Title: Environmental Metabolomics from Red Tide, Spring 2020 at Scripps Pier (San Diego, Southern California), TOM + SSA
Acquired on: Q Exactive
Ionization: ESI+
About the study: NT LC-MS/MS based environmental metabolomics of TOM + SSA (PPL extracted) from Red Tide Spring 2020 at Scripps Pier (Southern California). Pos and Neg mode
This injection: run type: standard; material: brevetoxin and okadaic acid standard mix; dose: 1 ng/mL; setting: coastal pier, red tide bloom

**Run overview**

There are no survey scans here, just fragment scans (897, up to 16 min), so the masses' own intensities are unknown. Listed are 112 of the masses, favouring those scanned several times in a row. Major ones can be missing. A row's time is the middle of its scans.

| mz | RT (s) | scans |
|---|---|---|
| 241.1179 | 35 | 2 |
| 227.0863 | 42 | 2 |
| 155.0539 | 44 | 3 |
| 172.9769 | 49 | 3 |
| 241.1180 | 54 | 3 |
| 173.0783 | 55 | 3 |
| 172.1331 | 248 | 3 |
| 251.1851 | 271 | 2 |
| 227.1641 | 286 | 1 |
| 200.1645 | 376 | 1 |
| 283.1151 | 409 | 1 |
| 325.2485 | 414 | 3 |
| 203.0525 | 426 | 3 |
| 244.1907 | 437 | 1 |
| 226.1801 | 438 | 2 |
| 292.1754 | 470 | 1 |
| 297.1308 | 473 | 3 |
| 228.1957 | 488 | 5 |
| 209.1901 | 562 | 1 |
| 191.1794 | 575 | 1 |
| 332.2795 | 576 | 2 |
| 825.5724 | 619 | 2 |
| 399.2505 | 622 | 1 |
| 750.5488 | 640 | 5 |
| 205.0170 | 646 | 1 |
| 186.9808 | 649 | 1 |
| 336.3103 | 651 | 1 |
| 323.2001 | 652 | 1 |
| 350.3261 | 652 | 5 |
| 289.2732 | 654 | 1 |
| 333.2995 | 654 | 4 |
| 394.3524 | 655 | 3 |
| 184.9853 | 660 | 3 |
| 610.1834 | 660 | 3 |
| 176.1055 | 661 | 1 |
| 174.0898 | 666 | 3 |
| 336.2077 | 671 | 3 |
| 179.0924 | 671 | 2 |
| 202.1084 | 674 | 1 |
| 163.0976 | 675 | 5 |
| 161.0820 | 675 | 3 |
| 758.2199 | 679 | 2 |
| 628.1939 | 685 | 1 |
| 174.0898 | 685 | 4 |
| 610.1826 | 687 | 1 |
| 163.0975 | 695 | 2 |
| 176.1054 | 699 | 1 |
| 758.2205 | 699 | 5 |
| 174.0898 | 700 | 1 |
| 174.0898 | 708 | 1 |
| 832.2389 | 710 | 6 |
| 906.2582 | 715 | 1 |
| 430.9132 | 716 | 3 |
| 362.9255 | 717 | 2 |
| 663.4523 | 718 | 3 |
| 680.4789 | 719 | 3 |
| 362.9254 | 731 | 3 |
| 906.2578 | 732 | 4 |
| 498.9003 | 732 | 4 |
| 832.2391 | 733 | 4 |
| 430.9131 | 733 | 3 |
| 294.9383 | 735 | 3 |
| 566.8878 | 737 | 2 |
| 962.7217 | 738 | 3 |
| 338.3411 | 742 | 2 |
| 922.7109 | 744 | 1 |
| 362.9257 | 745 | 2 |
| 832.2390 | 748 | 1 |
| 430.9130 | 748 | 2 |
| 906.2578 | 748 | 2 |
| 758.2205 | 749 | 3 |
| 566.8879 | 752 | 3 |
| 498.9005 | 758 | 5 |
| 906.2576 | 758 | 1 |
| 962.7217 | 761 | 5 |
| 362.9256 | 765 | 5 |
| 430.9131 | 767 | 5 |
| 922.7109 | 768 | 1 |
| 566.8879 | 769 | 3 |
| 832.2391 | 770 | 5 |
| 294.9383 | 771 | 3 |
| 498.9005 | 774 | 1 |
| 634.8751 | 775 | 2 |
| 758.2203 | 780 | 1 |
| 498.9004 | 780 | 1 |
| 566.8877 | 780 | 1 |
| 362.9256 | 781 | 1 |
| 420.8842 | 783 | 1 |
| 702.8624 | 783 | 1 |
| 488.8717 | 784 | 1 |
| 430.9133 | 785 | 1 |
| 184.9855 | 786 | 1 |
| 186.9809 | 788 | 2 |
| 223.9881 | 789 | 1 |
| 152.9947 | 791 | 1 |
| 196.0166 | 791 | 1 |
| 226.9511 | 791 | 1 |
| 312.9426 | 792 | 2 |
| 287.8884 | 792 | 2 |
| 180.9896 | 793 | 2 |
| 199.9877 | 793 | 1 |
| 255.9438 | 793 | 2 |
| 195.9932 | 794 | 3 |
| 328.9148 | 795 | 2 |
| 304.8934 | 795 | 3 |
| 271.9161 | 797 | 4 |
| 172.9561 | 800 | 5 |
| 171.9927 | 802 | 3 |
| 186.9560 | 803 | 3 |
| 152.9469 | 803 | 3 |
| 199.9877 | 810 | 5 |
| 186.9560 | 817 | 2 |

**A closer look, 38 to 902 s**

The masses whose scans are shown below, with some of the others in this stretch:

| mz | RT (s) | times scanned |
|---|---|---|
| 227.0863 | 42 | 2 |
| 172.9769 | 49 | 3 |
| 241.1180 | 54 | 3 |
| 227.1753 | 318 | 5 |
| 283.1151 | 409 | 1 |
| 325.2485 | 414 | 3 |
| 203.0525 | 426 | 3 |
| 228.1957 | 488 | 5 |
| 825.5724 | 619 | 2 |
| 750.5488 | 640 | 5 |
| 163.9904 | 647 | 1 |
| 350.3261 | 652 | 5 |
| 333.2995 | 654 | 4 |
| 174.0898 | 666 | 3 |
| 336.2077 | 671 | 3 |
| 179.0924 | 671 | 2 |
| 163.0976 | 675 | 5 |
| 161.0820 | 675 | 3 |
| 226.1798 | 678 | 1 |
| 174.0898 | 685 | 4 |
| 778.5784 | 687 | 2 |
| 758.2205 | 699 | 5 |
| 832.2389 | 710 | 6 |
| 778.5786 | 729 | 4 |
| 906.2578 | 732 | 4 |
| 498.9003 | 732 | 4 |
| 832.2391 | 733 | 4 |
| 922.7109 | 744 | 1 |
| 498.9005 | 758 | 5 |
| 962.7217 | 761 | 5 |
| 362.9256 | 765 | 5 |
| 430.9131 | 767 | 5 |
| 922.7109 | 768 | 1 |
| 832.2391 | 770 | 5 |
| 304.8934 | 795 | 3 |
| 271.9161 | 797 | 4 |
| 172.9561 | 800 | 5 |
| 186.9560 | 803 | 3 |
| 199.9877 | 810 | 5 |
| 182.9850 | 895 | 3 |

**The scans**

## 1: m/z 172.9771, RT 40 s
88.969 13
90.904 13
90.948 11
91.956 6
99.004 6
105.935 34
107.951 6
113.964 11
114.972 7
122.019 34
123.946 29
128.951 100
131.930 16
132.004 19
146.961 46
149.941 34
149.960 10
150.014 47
Reads as inorganic or metal-containing ion.

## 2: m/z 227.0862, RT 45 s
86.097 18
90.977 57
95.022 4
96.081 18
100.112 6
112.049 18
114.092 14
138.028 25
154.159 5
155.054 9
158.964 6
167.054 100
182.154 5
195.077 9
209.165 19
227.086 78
Low-mass fragments fit 114.092 C6H12NO+, 100.112 C6H14N+, 96.081 C6H10N+, 86.097 C5H12N+.

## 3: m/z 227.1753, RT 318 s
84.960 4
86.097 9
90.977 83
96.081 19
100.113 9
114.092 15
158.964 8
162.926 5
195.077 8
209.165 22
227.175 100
Tentative composition C12H23N2O2+.

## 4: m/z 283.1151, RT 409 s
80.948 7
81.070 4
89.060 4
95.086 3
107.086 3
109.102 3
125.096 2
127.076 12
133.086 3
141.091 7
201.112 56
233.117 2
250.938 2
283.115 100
Tentative composition C12H20NaO6+.
Chance of each structure for C12H20O6 [M+Na]+: 10% COC1(C)CC(OC(C)=O)OC(C)C1OC(C)=O; 7% 2,2-bis(acetyloxymethyl)butyl acetate, CCC(COC(C)=O)(COC(C)=O)COC(C)=O; 83% none of these
Fragment ions: 81.070: C6H9+; 89.060: C4H9O2+ loss of C8H11NaO4; 95.086: C7H11+ loss of C5H9NaO6; 107.086: C8H11+ loss of C4H9NaO6; 109.102: C8H13+ loss of C4H7NaO6; 125.096: C8H13O+ loss of C4H7NaO5; 127.076: C7H11O2+ loss of C5H9NaO4; 133.086: C6H13O3+ loss of C6H7NaO3; 141.091: C8H13O2+ loss of C4H7NaO4; 201.112: C10H17O4+ loss of C2H3NaO2; 283.115: C12H20NaO6+ precursor

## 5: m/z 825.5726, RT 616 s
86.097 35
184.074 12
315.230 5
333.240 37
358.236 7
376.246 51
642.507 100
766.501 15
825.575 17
Likely formula C43H83N2O9P ([M+Na]+, ion C43H83N2NaO9P+).
Chance of each structure for C43H83N2O9P [M+Na]+: 16% CCCCCCCCCCCCCC=CC(O)C(COP(=O)([O-])OCC[N+](C)(C)C)NC(=O)CCCCCCC1C(O)CC(O)C1C=CC(O)CCCCC; 84% none of these
Fragment ions: 86.097: C5H12N+; 315.230: C19H32NaO2+; 376.246: C20H35NNaO4+; 766.501: C40H74NNaO9P+ loss of C3H9N; 825.575: C43H83N2NaO9P+ precursor

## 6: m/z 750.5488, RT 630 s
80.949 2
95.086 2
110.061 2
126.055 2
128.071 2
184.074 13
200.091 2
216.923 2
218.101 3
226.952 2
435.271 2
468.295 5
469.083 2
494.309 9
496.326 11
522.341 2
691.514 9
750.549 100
Low-mass fragments fit 128.071 C6H10NO2+, 126.055 C6H8NO2+, 110.061 C6H8NO+, 95.086 C7H11+.

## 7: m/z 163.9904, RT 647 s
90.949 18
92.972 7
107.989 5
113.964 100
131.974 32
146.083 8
Reads as inorganic or metal-containing ion.

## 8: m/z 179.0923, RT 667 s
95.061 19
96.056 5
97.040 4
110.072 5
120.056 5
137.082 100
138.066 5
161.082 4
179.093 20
Likely formula C8H10N4O ([M+H]+, ion C8H11N4O+).
Chance of each structure for C8H10N4O [M+H]+: 11% N-[(Z)-1-pyrazin-2-ylethylideneamino]acetamide, CC(=O)NN=C(C)c1cnccn1; 89% none of these
Fragment ions: 95.061: C5H7N2+ loss of C3H4N2O; 96.056: C4H6N3+ loss of C4H5NO; 97.040: C4H5N2O+ loss of C4H6N2; 110.072: C5H8N3+ loss of C3H3NO; 120.056: C6H6N3+ loss of C2H5NO; 137.082: C6H9N4+ loss of C2H2O; 138.066: C6H8N3O+ loss of C2H3N; 161.082: C8H9N4+ loss of H2O; 179.093: C8H11N4O+ precursor

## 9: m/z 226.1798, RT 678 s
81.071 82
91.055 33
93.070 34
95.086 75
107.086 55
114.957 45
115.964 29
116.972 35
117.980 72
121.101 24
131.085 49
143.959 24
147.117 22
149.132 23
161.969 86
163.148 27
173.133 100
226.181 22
Tentative composition C13H24NO2+.
Fragment ions: 81.071: C6H9+ loss of C7H15NO2; 91.055: C7H7+; 93.070: C7H9+ loss of C6H15NO2; 95.086: C7H11+ loss of C6H13NO2; 107.086: C8H11+ loss of C5H13NO2; 121.101: C9H13+ loss of C4H11NO2; 131.085: C10H11+; 147.117: C11H15+; 149.132: C11H17+ loss of C2H7NO2; 163.148: C12H19+ loss of CH5NO2; 173.133: C13H17+ loss of 2 H2O + NH3; 226.181: C13H24NO2+ precursor

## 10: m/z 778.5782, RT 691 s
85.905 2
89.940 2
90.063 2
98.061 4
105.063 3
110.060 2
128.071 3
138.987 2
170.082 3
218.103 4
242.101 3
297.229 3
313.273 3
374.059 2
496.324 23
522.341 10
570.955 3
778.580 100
Low-mass fragments fit 170.082 C8H12NO3+, 128.071 C6H10NO2+.

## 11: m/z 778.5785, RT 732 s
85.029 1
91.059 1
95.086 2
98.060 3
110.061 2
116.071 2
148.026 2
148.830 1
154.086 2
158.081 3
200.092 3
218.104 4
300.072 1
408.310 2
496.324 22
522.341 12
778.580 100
Low-mass fragments fit 158.081 C7H12NO3+, 154.086 C8H12NO2+, 116.071 C5H10NO2+, 110.061 C6H8NO+, 98.060 C5H8NO+, 85.029 C4H5O2+.

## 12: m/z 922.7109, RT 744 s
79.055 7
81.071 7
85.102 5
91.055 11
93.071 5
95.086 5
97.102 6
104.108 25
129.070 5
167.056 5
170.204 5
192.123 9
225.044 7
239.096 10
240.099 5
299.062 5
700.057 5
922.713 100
Low-mass fragments fit 129.070 C10H9+, 104.108 C5H14NO+.

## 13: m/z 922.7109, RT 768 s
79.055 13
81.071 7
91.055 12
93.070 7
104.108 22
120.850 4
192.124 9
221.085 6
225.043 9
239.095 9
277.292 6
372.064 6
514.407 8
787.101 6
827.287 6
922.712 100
Low-mass fragments fit 104.108 C5H14NO+, 93.070 C7H9+, 91.055 C7H7+, 79.055 C6H7+.

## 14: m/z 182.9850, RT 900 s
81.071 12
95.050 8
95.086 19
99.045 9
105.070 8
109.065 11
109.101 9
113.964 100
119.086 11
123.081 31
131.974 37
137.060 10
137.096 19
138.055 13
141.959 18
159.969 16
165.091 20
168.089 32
Likely iron adduct ion: FeC5H7N2O2+. This scan alone may not settle the call.

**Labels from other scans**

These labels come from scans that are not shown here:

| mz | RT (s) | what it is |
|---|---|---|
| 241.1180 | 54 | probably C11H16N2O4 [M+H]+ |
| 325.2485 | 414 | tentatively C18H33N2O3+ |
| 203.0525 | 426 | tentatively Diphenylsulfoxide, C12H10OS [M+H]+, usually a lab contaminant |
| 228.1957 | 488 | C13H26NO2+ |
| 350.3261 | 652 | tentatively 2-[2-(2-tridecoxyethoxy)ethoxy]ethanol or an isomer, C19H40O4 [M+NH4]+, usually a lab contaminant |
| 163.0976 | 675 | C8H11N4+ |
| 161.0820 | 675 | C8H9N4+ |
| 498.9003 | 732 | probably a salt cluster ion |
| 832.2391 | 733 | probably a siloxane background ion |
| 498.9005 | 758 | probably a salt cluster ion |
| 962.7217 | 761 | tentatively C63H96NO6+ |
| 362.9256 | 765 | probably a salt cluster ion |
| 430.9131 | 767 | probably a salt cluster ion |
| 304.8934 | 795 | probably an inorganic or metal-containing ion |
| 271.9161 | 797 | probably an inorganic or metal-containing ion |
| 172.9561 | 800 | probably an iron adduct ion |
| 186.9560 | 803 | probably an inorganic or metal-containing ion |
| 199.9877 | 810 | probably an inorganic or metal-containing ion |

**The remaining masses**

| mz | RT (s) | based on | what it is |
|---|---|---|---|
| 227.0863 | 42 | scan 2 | no label |
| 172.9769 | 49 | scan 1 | probably an inorganic or metal-containing ion |
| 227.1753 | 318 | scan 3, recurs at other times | tentatively C12H23N2O2+ (perhaps background, or a peak's tail) |
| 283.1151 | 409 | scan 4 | tentatively C12H20NaO6+ |
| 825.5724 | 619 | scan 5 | probably C43H83N2O9P [M+Na]+ |
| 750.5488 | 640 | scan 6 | no label |
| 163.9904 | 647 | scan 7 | probably an inorganic or metal-containing ion |
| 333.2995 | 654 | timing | probably [M+H]+ of the molecule that gives 350.3261 (tentatively 2-[2-(2-tridecoxyethoxy)ethoxy]ethanol or an isomer), usually a lab contaminant |
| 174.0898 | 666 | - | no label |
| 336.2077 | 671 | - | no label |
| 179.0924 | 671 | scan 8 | probably C8H10N4O [M+H]+ |
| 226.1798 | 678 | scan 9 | tentatively C13H24NO2+ |
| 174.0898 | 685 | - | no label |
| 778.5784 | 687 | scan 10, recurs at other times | no label (perhaps background, or a peak's tail) |
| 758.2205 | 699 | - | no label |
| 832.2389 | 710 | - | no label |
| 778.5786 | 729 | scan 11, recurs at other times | no label (perhaps background, or a peak's tail) |
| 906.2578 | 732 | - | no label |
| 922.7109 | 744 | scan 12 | no label |
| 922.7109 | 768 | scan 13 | no label |
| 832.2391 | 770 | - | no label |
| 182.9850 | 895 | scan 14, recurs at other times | probably an iron adduct ion (perhaps background, or a peak's tail) |

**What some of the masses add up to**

- At 652 s, 2 masses probably come from one molecule, tentatively 2-[2-(2-tridecoxyethoxy)ethoxy]ethanol or an isomer (C19H40O4), usually a lab contaminant: 350.3261 [M+NH4]+ and 333.2995 [M+H]+.